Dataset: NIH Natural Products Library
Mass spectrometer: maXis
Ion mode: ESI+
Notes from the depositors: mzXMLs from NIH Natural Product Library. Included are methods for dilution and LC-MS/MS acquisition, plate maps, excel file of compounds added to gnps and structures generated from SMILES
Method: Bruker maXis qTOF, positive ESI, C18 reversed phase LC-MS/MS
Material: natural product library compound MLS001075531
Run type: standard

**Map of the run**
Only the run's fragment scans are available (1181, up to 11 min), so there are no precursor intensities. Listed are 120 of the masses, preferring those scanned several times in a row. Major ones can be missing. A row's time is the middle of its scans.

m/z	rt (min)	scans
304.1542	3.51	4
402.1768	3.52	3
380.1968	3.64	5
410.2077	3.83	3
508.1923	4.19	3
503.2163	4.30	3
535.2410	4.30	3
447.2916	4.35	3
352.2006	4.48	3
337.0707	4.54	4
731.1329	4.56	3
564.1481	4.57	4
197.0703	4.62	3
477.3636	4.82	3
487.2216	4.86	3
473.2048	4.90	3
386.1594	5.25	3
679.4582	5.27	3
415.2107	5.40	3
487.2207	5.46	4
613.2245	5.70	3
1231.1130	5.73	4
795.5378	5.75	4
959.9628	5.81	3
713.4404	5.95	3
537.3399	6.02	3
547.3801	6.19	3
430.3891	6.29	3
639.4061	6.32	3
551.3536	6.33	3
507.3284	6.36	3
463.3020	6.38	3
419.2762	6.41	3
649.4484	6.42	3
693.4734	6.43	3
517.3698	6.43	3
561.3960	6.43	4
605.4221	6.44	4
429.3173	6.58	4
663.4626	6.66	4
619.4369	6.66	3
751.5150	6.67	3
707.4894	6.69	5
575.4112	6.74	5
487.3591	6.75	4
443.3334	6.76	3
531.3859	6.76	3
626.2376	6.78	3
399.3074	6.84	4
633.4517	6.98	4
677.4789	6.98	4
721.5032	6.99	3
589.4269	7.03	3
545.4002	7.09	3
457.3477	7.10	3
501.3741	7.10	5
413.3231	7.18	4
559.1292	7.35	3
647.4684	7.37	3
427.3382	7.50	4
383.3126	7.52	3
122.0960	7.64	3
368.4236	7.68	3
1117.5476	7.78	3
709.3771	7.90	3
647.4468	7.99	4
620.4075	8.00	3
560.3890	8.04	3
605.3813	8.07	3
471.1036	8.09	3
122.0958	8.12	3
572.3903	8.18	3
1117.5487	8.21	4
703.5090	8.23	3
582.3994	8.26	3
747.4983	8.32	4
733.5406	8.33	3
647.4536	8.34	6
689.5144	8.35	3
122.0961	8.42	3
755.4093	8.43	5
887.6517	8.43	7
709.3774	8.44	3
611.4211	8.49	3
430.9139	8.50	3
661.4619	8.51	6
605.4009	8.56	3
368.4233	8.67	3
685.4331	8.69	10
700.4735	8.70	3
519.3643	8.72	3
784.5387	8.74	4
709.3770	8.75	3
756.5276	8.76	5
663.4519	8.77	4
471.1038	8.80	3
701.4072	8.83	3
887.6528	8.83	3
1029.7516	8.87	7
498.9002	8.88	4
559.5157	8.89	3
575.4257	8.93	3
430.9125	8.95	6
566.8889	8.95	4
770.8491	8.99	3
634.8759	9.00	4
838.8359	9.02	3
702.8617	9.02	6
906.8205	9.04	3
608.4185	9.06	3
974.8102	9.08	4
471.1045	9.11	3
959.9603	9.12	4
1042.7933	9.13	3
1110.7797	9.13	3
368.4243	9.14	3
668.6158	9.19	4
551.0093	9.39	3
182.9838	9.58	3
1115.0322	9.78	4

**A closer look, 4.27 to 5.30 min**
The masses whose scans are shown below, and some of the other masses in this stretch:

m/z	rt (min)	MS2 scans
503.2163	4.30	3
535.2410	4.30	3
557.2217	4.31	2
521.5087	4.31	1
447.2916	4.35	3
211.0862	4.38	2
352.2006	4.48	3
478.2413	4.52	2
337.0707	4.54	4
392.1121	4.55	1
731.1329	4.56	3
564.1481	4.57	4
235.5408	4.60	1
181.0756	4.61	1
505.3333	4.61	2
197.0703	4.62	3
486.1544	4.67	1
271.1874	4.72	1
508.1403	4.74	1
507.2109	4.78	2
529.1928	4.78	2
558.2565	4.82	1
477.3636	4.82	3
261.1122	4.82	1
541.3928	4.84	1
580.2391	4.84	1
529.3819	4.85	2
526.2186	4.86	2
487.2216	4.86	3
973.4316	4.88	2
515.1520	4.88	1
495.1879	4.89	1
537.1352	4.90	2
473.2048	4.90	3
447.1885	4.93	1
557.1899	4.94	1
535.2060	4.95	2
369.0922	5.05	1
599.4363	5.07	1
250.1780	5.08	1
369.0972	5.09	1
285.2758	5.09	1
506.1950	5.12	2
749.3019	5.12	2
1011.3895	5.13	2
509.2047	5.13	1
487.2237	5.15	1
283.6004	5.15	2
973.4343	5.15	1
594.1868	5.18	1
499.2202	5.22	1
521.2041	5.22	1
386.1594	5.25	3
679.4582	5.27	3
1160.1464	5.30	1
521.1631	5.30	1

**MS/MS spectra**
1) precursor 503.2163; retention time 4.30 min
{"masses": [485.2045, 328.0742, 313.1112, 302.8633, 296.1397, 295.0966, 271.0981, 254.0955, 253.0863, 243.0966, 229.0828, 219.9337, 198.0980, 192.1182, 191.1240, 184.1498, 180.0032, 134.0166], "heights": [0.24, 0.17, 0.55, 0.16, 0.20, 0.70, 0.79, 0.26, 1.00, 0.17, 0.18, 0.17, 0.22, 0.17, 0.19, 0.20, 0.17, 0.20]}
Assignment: Precursor loses H2O to 485.2045. Formula candidates: C21H35N4O8S+ 0.12.

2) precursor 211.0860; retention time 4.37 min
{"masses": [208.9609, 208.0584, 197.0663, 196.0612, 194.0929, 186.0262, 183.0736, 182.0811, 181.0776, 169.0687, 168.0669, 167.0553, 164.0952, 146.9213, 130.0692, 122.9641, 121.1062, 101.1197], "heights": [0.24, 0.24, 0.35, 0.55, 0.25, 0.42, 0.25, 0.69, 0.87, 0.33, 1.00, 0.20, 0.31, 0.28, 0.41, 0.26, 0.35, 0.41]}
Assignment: Ion C13H11N2O+, likely [M+H]+ of C13H10N2O; structure open. Some main peaks are unassigned, so the spectrum may be mixed.

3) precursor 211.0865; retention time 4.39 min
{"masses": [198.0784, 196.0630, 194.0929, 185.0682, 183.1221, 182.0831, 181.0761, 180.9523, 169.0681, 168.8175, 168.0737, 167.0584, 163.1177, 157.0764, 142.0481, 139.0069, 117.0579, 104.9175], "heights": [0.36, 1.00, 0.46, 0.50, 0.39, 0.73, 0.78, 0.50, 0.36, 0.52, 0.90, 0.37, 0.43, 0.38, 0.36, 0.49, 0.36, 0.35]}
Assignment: Ion C13H11N2O+, likely [M+H]+ of C13H10N2O; structure open. Some main peaks are unassigned, so the spectrum may be mixed.

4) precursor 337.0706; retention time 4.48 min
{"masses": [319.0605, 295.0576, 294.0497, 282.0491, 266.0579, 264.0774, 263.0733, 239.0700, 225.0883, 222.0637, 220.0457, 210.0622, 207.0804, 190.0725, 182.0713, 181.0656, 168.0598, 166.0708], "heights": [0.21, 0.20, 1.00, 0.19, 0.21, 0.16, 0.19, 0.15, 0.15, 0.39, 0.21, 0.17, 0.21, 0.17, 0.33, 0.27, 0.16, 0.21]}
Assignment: Best ion formula, uncertain: C19H13O6+. This scan alone may not settle the call. Some main peaks are unassigned, so the spectrum may be mixed.

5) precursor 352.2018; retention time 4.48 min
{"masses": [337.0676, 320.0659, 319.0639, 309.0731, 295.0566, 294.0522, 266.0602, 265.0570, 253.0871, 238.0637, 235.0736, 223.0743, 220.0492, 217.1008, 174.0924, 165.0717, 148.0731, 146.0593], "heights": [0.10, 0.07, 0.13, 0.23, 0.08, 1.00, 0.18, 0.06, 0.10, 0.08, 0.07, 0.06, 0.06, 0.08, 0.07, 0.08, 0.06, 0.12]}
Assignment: Composition C21H26N3O2+; not identified further. This scan alone may not settle the call. Some main peaks are unassigned, so the spectrum may be mixed.

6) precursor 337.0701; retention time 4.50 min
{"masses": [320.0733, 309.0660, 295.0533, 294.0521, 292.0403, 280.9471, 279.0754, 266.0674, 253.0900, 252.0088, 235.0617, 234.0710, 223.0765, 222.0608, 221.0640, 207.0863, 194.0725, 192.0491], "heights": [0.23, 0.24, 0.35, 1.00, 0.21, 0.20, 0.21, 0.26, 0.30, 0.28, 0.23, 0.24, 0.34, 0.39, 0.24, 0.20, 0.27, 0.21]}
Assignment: Best ion formula, uncertain: C19H13O6+. This scan alone may not settle the call. Some main peaks are unassigned, so the spectrum may be mixed.

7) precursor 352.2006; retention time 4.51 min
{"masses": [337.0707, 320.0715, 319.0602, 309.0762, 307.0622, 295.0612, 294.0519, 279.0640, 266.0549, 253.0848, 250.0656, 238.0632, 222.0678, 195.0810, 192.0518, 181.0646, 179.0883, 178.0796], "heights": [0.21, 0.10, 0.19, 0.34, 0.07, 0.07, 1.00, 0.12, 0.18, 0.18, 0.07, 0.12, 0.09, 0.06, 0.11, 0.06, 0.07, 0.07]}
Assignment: Composition C21H26N3O2+; not identified further. This scan alone may not settle the call. Some main peaks are unassigned, so the spectrum may be mixed.

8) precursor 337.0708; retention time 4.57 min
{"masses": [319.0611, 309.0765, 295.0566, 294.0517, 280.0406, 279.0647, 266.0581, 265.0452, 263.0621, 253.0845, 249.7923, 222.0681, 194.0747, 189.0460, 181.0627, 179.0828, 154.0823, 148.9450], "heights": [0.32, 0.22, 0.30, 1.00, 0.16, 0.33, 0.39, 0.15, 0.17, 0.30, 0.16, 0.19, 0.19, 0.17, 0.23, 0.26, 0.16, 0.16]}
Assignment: Best ion formula, uncertain: C19H13O6+. Confidence 0.85.
Ranked candidates for C19H12O6 [M+H]+: Pachyrrhizin, COc1cc2c(cc1-c1cc3cc4ccoc4cc3oc1=O)OCO2: 0.06 | COc1cc(C)cc2c(=O)oc3c(c12)C(=O)c1cccc(O)c1C3=O: 0.05 | not listed: 0.89
Annotated peaks: 319.0611 C19H11O5+ | 309.0765 C18H13O5+ | 279.0647 C17H11O4+ | 253.0845 C16H13O3+

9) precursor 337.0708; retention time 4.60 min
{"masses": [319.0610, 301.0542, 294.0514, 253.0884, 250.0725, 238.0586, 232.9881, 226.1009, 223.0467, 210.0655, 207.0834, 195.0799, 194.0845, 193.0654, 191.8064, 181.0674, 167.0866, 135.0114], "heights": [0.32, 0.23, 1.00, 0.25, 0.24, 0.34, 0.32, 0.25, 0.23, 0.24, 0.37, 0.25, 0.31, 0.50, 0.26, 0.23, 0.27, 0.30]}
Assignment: Best ion formula, uncertain: C19H13O6+. This scan alone may not settle the call.

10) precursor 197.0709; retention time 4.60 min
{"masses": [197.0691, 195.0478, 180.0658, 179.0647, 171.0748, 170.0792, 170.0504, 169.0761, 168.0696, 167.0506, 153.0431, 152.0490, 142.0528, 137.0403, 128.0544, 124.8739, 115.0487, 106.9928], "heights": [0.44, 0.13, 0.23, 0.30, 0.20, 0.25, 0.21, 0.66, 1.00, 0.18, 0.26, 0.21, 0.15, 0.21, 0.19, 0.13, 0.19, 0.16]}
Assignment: Ion C12H9N2O+, likely [M+H]+ of C12H8N2O; structure open.

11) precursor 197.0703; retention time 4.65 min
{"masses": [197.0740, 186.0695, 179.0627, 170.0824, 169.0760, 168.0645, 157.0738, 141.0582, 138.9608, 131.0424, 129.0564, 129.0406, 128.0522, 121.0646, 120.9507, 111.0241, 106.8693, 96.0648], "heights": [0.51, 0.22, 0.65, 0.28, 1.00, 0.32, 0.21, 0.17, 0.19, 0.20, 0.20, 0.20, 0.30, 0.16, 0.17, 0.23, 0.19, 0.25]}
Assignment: Ion C12H9N2O+, likely [M+H]+ of C12H8N2O; structure open. Some main peaks are unassigned, so the spectrum may be mixed.

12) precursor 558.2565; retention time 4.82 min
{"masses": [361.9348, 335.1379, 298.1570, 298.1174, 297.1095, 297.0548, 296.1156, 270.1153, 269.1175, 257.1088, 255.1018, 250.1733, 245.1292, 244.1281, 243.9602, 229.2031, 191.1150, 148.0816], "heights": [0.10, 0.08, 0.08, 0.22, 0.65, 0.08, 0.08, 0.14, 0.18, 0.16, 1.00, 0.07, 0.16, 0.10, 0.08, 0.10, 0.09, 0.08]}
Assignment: Best ion formula, uncertain: C32H36N3O6+. Confidence 0.54.
Annotated peaks: 335.1379 C20H19N2O3+ | 298.1174 C16H16N3O3+ | 270.1153 C16H16NO3+ | 269.1175 C17H17O3+ | 255.1018 C16H15O3+ | 245.1292 C14H17N2O2+ | 244.1281 C10H18N3O4+

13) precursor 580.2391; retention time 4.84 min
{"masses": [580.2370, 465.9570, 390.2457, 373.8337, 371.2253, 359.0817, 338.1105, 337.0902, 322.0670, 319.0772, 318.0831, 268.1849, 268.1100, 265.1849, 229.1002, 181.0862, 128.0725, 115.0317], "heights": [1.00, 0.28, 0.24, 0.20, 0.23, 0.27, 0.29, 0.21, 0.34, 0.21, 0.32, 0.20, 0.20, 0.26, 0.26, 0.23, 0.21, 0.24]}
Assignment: Formula candidates: C28H38NO12+ 0.11; C32H40NO5P2+ 0.09.

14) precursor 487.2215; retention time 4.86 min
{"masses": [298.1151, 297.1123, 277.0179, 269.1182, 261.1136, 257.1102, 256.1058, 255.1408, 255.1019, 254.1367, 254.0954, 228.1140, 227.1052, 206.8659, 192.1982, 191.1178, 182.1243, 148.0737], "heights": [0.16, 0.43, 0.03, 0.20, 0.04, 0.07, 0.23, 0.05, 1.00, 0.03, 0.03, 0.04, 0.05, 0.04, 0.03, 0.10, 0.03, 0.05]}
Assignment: C29H30N2O5, [M+H]+: Cc1oc2c(C)c3oc(=O)c(CCC(=O)N4CC5CC(C4)c4cccc(=O)n4C5)c(C)c3cc2c1C or an isomer (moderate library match). Belongs to Phenylpropanoids and polyketides > Coumarins and derivatives.
Annotated peaks: 297.1123 C18H17O4+ | 269.1182 C17H17O3+ | 255.1019 C16H15O3+ | 191.1178 C11H15N2O+

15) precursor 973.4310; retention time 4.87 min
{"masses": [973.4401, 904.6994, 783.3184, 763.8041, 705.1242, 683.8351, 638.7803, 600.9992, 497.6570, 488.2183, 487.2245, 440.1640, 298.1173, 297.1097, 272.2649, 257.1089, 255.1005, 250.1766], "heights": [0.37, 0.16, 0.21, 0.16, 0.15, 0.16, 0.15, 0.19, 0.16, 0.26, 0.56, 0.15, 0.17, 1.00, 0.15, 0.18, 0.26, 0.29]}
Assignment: Appears at about the same time as scan 14, and together they fit one molecule, C29H30N2O5, as [M+H]+ there and [2M+H]+ here. [2M+H]+ of C29H30N2O5; probably Cc1oc2c(C)c3oc(=O)c(CCC(=O)N4CC5CC(C4)c4cccc(=O)n4C5)c(C)c3cc2c1C or a near isomer. Another ion of the same compound would help confirm this. Confidence 0.80.
Annotated peaks: 973.4401 C58H61N4O10+ precursor | 705.1242 C39H21N4O10+ | 250.1766 C10H24N3O4+

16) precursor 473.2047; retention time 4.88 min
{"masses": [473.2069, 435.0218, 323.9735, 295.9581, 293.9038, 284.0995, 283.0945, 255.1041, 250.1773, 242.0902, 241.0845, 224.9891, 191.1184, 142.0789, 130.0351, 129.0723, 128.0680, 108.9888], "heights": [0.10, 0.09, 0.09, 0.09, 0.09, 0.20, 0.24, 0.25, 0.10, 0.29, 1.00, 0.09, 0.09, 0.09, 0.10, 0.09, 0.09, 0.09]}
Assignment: [M+H]+ of C28H28N2O5; a weak lead is Cc1oc2cc3oc(=O)c(CCC(=O)N4CC5CC(C4)c4cccc(=O)n4C5)c(C)c3cc2c1C or something close to it. Confidence 0.57. Class: Coumarins and derivatives.
Ranked candidates for C28H28N2O5 [M+H]+: Cc1oc2cc3oc(=O)c(CCC(=O)N4CC5CC(C4)c4cccc(=O)n4C5)c(C)c3cc2c1C: 0.20 | Cc1coc2c(C)c3oc(=O)c(CCC(=O)N4CC5CC(C4)c4cccc(=O)n4C5)c(C)c3cc12: 0.16 | not listed: 0.64
Annotated peaks: 473.2069 C28H29N2O5+ precursor | 283.0945 C17H15O4+ | 255.1041 C16H15O3+ | 191.1184 C11H15N2O+

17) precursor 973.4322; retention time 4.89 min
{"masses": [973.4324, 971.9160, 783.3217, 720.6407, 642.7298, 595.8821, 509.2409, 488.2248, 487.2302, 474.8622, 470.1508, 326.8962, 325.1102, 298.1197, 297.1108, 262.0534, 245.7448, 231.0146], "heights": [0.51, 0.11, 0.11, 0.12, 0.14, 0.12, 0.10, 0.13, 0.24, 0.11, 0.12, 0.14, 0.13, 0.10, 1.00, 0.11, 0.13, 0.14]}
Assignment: Comes out with scan 14, and the two masses fit one molecule, C29H30N2O5, as [M+H]+ there and [2M+H]+ here. [2M+H]+ of C29H30N2O5; probably Cc1oc2c(C)c3oc(=O)c(CCC(=O)N4CC5CC(C4)c4cccc(=O)n4C5)c(C)c3cc2c1C or a near isomer. Confidence 0.84. Class: Coumarins and derivatives. Another ion of the same compound would help confirm this.
Annotated peaks: 973.4324 C58H61N4O10+ precursor | 298.1197 C16H16N3O3+

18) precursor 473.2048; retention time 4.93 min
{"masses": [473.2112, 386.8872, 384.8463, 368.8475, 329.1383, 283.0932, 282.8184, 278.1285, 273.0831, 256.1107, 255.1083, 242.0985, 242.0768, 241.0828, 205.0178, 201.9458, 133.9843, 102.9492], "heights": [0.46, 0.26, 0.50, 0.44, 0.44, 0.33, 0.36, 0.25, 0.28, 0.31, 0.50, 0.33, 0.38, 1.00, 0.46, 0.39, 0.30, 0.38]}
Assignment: [M+H]+ of C28H28N2O5; a weak lead is Cc1oc2cc3oc(=O)c(CCC(=O)N4CC5CC(C4)c4cccc(=O)n4C5)c(C)c3cc2c1C or something close to it. Some main peaks are unassigned, so the spectrum may be mixed.

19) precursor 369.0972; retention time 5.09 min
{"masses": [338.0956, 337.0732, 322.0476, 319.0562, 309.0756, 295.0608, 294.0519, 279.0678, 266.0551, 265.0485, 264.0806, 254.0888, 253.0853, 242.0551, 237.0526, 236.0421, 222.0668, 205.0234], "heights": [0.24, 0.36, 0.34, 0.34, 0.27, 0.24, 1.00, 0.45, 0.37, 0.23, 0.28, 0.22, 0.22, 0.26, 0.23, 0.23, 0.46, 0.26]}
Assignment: Precursor loses CH4O to 337.0732, C2H4O2 to 309.0756.

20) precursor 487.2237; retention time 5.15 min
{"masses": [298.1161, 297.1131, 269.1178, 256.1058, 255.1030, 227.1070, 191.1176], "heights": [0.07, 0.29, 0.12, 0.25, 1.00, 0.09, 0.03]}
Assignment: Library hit: Cc1oc2c(C)c3oc(=O)c(CCC(=O)N4CC5CC(C4)c4cccc(=O)n4C5)c(C)c3cc2c1C; C29H30N2O5; [M+H]+. Regioisomers cannot be ruled out by MS2.
Annotated peaks: 297.1131 C18H17O4+ from *C(=O)CCc1c(C)c2cc3c(C)c(C)oc3c(C)c2oc1=O | 269.1178 C17H17O3+ from *CCc1c(C)c2cc3c(C)c(C)oc3c(C)c2oc1=O | 255.1030 C16H15O3+ from *Cc1c(C)c2cc3c(C)c(C)oc3c(C)c2oc1=O | 227.1070 C15H15O2+ | 191.1176 C11H15N2O+ from *N1CC2CC(C1)c1cccc(=O)n1C2

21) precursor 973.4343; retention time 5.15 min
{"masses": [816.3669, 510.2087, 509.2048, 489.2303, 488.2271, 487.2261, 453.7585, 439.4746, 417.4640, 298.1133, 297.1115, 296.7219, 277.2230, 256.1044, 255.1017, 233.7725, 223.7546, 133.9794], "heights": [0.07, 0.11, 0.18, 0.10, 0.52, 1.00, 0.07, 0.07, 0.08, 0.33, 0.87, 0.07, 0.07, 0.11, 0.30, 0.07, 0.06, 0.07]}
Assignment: Comes out with scan 20, and together they fit one molecule, C29H30N2O5, as [M+H]+ there and [2M+H]+ here. [2M+H]+ of C29H30N2O5; probably Cc1oc2c(C)c3oc(=O)c(CCC(=O)N4CC5CC(C4)c4cccc(=O)n4C5)c(C)c3cc2c1C or a near isomer. Confidence 0.88. Class: Coumarins and derivatives. Another ion of the same compound would help confirm this.
Annotated peaks: 277.2230 C12H29N4O3+ | 255.1017 C16H15O3+

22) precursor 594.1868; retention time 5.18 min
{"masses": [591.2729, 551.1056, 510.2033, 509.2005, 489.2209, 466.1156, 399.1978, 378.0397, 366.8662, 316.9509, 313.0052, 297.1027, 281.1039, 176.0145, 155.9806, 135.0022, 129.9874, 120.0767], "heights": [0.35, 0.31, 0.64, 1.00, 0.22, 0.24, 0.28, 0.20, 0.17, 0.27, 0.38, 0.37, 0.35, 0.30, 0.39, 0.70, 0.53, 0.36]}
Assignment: Formula candidates: C27H36N3O8S2+ 0.08.

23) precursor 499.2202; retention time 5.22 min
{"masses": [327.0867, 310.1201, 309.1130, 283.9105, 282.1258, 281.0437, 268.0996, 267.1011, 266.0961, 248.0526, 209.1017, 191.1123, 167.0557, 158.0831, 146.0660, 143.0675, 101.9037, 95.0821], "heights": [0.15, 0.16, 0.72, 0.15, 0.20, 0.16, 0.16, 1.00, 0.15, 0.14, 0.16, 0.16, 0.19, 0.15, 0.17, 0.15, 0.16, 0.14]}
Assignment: Ion C30H31N2O5+, likely [M+H]+ of C30H30N2O5; structure open. Confidence 0.84. Class: Coumarins and derivatives.
Ranked candidates for C30H30N2O5 [M+H]+: Cc1c(CCC(=O)N2CC3CC(C2)c2cccc(=O)n2C3)c(=O)oc2cc3oc4c(c3cc12)CCCC4: 0.38 | COc1ccc2[nH]cc(CCNC(=O)CCc3c(C)c4cc5c6c(oc5cc4oc3=O)CCCC6)c2c1: 0.05 | not listed: 0.57
Annotated peaks: 309.1130 C19H17O4+ | 281.0437 C16H9O5+ | 268.0996 C16H14NO3+ | 266.0961 C20H12N+ | 158.0831 C7H12NO3+

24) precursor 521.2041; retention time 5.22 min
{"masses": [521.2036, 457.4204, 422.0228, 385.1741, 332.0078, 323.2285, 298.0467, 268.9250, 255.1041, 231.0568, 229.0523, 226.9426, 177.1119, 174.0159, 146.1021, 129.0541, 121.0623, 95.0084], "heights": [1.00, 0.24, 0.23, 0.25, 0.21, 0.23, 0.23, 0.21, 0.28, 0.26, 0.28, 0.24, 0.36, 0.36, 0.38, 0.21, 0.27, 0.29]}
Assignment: Appears at about the same time as scan 23, and together they fit one molecule, C30H30N2O5, as [M+H]+ there and [M+Na]+ here. So this ion is probably C30H30N2NaO5+.

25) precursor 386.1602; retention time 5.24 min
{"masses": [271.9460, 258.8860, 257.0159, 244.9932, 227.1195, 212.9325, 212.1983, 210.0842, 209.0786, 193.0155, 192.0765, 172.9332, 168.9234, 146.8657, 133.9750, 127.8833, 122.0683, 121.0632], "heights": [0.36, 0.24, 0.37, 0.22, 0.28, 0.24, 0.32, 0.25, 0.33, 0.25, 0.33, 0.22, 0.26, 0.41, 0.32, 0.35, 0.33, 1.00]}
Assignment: Best ion formula, uncertain: C21H24NO6+. This scan alone may not settle the call. Some main peaks are unassigned, so the spectrum may be mixed.

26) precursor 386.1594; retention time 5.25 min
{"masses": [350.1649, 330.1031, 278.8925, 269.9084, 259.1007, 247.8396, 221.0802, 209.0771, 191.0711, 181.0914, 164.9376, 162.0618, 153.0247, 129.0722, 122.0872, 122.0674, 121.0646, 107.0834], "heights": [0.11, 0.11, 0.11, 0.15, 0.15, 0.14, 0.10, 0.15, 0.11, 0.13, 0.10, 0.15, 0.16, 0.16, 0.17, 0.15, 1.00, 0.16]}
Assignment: Ion C21H24NO6+, likely [M+H]+ of C21H23NO6; structure open. Some main peaks are unassigned, so the spectrum may be mixed.

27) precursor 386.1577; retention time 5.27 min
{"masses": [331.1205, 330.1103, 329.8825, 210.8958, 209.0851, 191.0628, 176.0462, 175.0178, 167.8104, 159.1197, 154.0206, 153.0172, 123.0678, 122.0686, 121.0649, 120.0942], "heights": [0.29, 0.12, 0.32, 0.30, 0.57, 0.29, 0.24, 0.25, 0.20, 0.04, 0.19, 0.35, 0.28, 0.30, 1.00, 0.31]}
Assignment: [M+H]+ of C21H23NO6; a weak lead is COc1cccc(CNC(=O)COc2cc(O)c3c(c2)OC(C)(C)CC3=O)c1 or something close to it. Confidence 0.53.
Ranked candidates for C21H23NO6 [M+H]+: COc1cccc(CNC(=O)COc2cc(O)c3c(c2)OC(C)(C)CC3=O)c1: 0.11 | COc1ccc(CNC(=O)COc2cc(O)c3c(c2)OC(C)(C)CC3=O)cc1: 0.04 | not listed: 0.85
Annotated peaks: 331.1205 C18H19O6+ | 153.0172 C7H5O4+ | 121.0649 C8H9O+

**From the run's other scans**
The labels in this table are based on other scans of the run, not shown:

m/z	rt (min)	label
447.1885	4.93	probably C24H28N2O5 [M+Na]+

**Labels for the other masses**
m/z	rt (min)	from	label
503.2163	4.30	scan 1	unassigned
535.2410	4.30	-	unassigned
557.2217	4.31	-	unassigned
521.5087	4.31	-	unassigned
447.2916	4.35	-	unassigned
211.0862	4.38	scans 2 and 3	probably C13H10N2O [M+H]+ (the spectrum may be mixed)
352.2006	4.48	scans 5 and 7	probably C21H26N3O2+ (the spectrum may be mixed)
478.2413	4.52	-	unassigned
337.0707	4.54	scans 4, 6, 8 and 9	tentatively C19H13O6+ (the spectrum may be mixed)
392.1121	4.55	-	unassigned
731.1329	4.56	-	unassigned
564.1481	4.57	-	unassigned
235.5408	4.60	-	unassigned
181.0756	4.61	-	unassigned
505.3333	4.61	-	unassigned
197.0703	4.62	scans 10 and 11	probably C12H8N2O [M+H]+
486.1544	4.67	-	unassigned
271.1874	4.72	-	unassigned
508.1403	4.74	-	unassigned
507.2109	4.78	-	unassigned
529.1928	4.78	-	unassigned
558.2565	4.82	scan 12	tentatively C32H36N3O6+
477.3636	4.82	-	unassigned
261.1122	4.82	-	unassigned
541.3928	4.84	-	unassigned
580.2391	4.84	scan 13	unassigned
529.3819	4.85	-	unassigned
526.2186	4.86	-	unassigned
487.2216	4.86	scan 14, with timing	probably [M+H]+ of the molecule that gives 973.4316 (C29H30N2O5)
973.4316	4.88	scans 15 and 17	likely Cc1oc2c(C)c3oc(=O)c(CCC(=O)N4CC5CC(C4)c4cccc(=O)n4C5)c(C)c3cc2c1C or an isomer, C29H30N2O5 [2M+H]+
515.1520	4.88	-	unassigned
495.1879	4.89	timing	probably [M+Na]+ of the molecule that gives 473.2048 (C28H28N2O5)
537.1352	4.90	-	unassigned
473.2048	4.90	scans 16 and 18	tentatively Cc1oc2cc3oc(=O)c(CCC(=O)N4CC5CC(C4)c4cccc(=O)n4C5)c(C)c3cc2c1C or an isomer, C28H28N2O5 [M+H]+
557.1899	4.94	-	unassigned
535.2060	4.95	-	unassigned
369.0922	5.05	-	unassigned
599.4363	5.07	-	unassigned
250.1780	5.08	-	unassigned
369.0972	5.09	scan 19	unassigned
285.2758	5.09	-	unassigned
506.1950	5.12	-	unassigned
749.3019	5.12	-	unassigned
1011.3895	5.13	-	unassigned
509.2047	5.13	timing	probably [M+Na]+ of the molecule that gives 487.2237 (C29H30N2O5)
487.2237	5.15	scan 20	putatively Cc1oc2c(C)c3oc(=O)c(CCC(=O)N4CC5CC(C4)c4cccc(=O)n4C5)c(C)c3cc2c1C, C29H30N2O5 [M+H]+
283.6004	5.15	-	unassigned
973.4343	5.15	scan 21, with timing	probably [2M+H]+ of the molecule that gives 487.2237 (C29H30N2O5)
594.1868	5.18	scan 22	unassigned
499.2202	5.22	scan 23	probably C30H30N2O5 [M+H]+
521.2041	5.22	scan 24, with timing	probably [M+Na]+ of the molecule that gives 499.2202 (C30H30N2O5)
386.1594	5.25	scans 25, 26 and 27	tentatively COc1cccc(CNC(=O)COc2cc(O)c3c(c2)OC(C)(C)CC3=O)c1 or an isomer, C21H23NO6 [M+H]+
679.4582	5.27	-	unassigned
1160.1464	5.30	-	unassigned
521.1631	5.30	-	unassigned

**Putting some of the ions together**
- At 4.88 min, 2 masses probably come from one molecule, likely Cc1oc2c(C)c3oc(=O)c(CCC(=O)N4CC5CC(C4)c4cccc(=O)n4C5)c(C)c3cc2c1C or an isomer (C29H30N2O5): 973.4316 [2M+H]+ and 487.2216 [M+H]+.
- At 4.90 min, 2 masses probably come from one molecule, tentatively Cc1oc2cc3oc(=O)c(CCC(=O)N4CC5CC(C4)c4cccc(=O)n4C5)c(C)c3cc2c1C or an isomer (C28H28N2O5): 473.2048 [M+H]+ and 495.1879 [M+Na]+.
- At 5.15 min, 3 masses probably come from one molecule, putatively Cc1oc2c(C)c3oc(=O)c(CCC(=O)N4CC5CC(C4)c4cccc(=O)n4C5)c(C)c3cc2c1C (C29H30N2O5): 487.2237 [M+H]+, 509.2047 [M+Na]+ and 973.4343 [2M+H]+.
- At 5.22 min, 2 masses probably come from one molecule, C30H30N2O5: 499.2202 [M+H]+ and 521.2041 [M+Na]+.